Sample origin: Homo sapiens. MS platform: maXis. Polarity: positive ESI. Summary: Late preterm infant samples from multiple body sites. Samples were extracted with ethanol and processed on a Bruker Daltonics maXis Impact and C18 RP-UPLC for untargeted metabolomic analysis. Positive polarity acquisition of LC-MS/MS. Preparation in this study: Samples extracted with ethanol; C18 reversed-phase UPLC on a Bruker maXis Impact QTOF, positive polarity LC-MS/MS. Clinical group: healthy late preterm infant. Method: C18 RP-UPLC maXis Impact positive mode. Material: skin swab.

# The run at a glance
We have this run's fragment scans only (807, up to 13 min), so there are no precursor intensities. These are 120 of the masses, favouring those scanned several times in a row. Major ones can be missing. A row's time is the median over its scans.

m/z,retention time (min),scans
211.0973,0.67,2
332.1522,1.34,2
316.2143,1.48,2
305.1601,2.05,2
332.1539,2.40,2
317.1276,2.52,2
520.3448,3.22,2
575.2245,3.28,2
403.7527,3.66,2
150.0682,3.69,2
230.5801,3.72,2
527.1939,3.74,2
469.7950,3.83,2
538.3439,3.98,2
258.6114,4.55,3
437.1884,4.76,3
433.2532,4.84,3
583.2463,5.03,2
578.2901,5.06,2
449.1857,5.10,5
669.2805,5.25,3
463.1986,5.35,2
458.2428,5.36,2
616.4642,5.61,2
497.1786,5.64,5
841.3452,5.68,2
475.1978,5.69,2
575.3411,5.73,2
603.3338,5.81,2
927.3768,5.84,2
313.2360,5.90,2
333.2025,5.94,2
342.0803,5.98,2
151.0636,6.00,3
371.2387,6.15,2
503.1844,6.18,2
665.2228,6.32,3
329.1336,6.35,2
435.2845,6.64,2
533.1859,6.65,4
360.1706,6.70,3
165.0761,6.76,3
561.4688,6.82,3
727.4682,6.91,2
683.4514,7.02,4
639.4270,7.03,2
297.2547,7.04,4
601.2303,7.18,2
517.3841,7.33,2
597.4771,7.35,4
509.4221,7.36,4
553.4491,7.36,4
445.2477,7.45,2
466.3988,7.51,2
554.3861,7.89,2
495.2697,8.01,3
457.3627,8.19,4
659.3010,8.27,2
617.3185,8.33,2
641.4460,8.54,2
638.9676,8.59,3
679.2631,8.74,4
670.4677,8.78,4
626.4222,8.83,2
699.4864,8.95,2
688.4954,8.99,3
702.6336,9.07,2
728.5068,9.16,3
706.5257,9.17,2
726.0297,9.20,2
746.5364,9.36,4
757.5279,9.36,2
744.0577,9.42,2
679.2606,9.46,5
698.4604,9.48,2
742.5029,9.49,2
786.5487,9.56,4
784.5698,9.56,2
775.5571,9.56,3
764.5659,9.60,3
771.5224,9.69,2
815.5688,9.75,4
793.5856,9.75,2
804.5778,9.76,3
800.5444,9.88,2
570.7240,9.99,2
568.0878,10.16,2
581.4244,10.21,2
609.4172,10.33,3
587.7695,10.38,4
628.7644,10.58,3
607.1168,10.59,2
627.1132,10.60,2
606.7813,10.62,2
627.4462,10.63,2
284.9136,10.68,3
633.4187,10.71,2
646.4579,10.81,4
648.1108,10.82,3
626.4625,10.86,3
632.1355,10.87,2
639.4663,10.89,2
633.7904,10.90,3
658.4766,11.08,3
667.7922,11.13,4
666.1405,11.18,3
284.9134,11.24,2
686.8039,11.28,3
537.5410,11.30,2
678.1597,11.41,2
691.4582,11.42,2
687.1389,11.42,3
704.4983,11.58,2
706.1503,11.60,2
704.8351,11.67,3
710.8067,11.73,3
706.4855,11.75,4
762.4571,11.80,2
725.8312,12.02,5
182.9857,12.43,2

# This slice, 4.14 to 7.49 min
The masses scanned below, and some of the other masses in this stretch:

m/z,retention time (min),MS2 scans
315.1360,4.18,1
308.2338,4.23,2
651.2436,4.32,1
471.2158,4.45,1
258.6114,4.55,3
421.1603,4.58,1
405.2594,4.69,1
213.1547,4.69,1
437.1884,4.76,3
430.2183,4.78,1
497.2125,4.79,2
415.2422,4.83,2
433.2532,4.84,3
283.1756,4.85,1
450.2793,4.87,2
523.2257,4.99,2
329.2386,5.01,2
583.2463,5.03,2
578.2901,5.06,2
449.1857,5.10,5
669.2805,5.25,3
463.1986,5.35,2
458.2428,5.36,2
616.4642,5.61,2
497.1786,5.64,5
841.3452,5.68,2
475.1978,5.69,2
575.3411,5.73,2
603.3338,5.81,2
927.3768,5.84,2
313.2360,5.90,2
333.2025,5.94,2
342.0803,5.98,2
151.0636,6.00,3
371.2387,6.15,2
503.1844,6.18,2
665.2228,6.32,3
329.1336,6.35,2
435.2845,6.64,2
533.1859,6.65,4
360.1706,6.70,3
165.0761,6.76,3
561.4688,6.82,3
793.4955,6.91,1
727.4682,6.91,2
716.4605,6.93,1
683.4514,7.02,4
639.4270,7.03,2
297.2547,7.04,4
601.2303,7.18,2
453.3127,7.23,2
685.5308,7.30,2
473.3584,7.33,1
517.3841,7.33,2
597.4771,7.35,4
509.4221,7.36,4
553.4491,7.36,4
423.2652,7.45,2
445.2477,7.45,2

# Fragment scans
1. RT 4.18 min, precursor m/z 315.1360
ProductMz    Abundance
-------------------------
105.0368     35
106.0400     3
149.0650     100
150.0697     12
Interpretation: Ion formula probably C16H24ClO4+. Another ion of the same compound would help confirm this. Some main peaks are unassigned, so the spectrum may be mixed.

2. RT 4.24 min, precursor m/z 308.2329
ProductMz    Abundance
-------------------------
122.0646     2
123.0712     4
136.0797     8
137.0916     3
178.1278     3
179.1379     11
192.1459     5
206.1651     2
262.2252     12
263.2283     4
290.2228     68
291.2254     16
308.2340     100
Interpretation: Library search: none. Tentative formulas, best first: C17H30N3O2+, score 0.56. The first would be C17H29N3O2 as [M+H]+. Under C17H30N3O2+: fragments: 290.2228 C17H28N3O+, 262.2252 C16H28N3+. Mass differences fit H2O to 290.2228, CH2O2 to 262.2252.

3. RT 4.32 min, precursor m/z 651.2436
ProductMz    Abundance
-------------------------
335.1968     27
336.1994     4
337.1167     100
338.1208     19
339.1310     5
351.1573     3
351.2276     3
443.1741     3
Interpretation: Ion formula probably C34H36N4NaO8+.

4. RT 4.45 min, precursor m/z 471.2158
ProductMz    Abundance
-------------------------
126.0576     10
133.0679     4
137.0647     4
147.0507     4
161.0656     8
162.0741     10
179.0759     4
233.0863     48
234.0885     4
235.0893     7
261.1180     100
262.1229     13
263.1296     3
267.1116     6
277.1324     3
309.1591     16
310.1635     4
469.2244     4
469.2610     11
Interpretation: Ion formula probably C23H32N2NaO7+. Another ion of the same compound would help confirm this.
Peak formulas, by exact mass:
  309.1591 = C17H22N2NaO2+

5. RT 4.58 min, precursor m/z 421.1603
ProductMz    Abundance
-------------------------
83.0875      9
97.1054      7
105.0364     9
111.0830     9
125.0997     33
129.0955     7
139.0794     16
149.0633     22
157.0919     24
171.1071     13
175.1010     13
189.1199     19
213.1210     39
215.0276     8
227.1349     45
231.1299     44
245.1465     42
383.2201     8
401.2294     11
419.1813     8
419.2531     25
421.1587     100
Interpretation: Ion formula probably C23H26NaO6+. Another ion of the same compound would help confirm this. Some main peaks are unassigned, so the spectrum may be mixed.

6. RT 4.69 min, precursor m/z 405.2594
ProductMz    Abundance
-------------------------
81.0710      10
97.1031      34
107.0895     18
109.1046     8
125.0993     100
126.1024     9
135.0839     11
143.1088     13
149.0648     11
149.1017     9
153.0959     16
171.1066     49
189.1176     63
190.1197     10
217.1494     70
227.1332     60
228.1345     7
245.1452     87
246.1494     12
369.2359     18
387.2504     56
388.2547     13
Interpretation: Ion formula probably C24H37O5+. A better scan would help confirm this. Some main peaks are unassigned, so the spectrum may be mixed.

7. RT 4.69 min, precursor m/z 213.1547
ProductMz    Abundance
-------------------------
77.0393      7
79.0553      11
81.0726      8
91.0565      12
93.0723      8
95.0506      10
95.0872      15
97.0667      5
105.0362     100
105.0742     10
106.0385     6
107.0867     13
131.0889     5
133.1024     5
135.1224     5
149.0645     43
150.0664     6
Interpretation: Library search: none. Formula: undetermined.

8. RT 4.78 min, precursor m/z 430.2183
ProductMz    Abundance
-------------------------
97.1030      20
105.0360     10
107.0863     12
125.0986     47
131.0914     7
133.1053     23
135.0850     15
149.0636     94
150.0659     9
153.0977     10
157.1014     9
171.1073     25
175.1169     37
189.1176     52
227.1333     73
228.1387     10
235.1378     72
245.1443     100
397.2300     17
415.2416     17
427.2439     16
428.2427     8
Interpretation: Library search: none. Formula: undetermined. Fragments with one fitting formula: 107.0863 C8H11+, 97.1030 C7H13+.

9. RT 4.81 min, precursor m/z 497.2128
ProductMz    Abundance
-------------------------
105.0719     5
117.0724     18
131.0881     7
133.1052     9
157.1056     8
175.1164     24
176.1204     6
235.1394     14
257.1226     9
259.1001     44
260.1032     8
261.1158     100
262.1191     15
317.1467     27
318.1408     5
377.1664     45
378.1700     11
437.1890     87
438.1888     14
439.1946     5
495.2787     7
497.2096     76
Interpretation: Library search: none. Formula: undetermined. Mass differences fit C2H4O2 to 437.1890, C6H12O6 to 317.1467.

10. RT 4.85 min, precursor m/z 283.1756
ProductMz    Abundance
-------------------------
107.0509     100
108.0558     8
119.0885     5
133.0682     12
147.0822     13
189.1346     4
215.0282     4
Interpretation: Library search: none. Tentative formulas, best first: C13H23N4O3+, score 0.10.

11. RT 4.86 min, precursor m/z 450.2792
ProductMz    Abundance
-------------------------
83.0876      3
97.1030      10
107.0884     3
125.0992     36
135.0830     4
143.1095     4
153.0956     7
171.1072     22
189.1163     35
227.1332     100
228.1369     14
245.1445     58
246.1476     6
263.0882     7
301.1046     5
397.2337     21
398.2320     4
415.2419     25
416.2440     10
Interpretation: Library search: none. Formula: undetermined. Mass differences fit H2O + NH3 to 415.2419. Fragments with one fitting formula: 97.1030 C7H13+.

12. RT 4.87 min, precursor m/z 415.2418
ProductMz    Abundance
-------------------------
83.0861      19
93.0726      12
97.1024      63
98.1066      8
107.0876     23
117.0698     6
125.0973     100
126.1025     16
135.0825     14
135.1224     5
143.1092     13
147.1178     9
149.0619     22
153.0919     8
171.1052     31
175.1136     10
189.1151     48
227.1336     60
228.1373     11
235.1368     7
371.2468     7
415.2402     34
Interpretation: Ion formula probably C23H36NaO5+. Another ion of the same compound would help confirm this.
Peak formulas, by exact mass:
  83.0861 = C6H11+
  97.1024 = C7H13+
  107.0876 = C8H11+
  117.0698 = C9H9+
  125.0973 = C8H13O+
  135.0825 = C9H11O+
  147.1178 = C11H15+
  149.0619 = C9H9O2+
  153.0919 = C9H13O2+
  175.1136 = C12H15O+

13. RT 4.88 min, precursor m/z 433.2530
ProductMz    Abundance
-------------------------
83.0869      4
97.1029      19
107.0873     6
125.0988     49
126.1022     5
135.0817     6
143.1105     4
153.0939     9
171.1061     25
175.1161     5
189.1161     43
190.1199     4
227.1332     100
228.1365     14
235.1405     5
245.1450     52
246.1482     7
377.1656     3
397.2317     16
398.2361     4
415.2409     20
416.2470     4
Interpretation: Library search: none. Formula: undetermined. Mass differences fit H2O to 415.2409, 2 H2O to 397.2317. Fragments with one fitting formula: 107.0873 C8H11+, 97.1029 C7H13+.

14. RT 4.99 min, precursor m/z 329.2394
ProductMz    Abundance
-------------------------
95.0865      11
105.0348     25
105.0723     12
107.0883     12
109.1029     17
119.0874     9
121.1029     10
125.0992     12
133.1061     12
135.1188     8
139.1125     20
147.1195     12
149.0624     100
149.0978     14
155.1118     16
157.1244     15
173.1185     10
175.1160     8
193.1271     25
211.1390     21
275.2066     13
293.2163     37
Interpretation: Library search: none. Formula: undetermined. Mass differences fit 2 H2O to 293.2163, 3 H2O to 275.2066. Fragments with one fitting formula: 135.1188 C10H15+, 121.1029 C9H13+, 109.1029 C8H13+, 95.0865 C7H11+.

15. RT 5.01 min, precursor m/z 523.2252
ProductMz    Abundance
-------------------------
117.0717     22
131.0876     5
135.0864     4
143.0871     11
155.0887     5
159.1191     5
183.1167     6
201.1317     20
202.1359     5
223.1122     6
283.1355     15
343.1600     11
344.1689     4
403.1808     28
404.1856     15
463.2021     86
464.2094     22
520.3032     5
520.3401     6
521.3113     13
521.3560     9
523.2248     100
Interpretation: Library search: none. Formula: undetermined. Mass differences fit C2H4O2 to 463.2021, C6H12O6 to 343.1600.

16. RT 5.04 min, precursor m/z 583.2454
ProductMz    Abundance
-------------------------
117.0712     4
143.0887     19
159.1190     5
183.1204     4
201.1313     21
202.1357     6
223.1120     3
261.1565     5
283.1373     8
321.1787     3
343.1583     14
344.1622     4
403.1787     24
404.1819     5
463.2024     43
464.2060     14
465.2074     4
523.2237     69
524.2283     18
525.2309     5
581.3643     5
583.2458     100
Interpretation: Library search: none. Tentative formulas, best first: C26H39N4O9S+, score 0.29. Mass differences fit C2H4O2 to 523.2237, C6H12O6 to 403.1787.

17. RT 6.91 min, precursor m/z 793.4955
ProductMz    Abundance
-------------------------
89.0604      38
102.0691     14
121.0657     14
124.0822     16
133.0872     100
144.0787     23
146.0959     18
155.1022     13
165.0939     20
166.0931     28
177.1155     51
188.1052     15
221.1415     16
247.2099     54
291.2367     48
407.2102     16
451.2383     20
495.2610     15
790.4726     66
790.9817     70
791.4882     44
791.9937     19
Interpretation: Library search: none. Formula: undetermined. Fragments with one fitting formula: 89.0604 C4H9O2+. Possible markers: 89.0604 (polyethylene glycol unit).

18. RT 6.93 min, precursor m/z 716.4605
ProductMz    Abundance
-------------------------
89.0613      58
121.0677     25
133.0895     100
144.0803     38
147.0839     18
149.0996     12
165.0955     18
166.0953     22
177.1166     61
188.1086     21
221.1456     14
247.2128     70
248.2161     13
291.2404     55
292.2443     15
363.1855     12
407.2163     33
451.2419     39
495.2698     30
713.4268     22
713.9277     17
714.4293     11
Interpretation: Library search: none. Formula: undetermined. Fragments with one fitting formula: 89.0613 C4H9O2+. Possible markers: 89.0613 (polyethylene glycol unit).

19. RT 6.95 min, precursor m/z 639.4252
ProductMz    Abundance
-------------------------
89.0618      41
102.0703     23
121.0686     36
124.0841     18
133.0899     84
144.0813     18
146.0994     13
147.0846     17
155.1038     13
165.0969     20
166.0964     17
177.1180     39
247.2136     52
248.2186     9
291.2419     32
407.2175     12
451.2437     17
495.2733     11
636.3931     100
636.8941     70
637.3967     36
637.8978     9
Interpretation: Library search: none. Formula: undetermined. Fragments with one fitting formula: 89.0618 C4H9O2+. Possible markers: 89.0618 (polyethylene glycol unit).

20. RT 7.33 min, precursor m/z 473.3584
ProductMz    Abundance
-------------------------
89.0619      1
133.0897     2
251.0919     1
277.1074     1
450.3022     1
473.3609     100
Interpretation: Ion formula probably C30H49O4+. A better scan would help confirm this.

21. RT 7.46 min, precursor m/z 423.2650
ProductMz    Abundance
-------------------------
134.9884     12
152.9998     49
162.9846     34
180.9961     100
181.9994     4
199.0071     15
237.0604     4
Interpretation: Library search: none. Tentative formulas, best first: C23H39N2O3S+, score 0.09.

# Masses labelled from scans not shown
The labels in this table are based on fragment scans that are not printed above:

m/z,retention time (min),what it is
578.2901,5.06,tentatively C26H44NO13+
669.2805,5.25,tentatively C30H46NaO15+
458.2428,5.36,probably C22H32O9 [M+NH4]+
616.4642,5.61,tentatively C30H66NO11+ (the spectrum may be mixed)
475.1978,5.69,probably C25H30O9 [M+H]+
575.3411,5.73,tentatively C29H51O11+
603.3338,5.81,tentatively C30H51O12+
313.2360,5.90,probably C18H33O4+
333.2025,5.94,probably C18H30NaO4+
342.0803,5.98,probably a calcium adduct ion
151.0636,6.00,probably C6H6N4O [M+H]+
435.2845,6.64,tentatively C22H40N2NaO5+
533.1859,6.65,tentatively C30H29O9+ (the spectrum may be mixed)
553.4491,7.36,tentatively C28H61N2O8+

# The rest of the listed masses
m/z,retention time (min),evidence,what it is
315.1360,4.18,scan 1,tentatively C16H24ClO4+ (the spectrum may be mixed)
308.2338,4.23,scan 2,no label
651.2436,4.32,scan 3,tentatively C34H36N4NaO8+
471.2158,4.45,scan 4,tentatively C23H32N2NaO7+
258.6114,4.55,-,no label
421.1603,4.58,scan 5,tentatively C23H26NaO6+ (the spectrum may be mixed)
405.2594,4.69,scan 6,tentatively C24H37O5+ (the spectrum may be mixed)
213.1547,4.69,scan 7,no label
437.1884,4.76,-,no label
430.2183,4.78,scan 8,no label
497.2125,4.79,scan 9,no label
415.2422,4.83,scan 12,tentatively C23H36NaO5+
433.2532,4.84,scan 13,no label
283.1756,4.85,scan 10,no label
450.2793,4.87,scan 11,no label
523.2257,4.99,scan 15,no label
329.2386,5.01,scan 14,no label
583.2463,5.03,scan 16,no label
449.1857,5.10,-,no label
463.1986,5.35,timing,probably [M+Na]+ of the molecule that gives 458.2428 (C22H32O9)
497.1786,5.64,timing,probably [M+Na]+ of the molecule that gives 475.1978 (C25H30O9)
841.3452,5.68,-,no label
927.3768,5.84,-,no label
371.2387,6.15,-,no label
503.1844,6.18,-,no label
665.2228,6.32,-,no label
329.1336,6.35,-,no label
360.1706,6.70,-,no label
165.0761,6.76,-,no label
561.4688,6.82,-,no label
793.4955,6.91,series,"probably a PEG-type polymer or detergent, in a series 44.026 Da apart in neutral mass"
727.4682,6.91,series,"probably a PEG-type polymer or detergent, in a series 44.026 Da apart in neutral mass"
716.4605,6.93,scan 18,no label
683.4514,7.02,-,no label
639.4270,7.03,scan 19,no label
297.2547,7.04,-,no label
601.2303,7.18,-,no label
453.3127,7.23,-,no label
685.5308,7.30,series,"probably a PEG-type polymer or detergent, in a series 44.026 Da apart in neutral mass"
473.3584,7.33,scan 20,tentatively C30H49O4+
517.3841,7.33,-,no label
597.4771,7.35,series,"probably a PEG-type polymer or detergent, in a series 44.026 Da apart in neutral mass"
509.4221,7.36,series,"probably a PEG-type polymer or detergent, in a series 44.026 Da apart in neutral mass"
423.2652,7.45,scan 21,no label
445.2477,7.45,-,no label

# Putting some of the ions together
- At 5.36 min, 2 masses probably come from one molecule, C22H32O9: 458.2428 [M+NH4]+ and 463.1986 [M+Na]+.
- At 5.69 min, 2 masses probably come from one molecule, C25H30O9: 475.1978 [M+H]+ and 497.1786 [M+Na]+.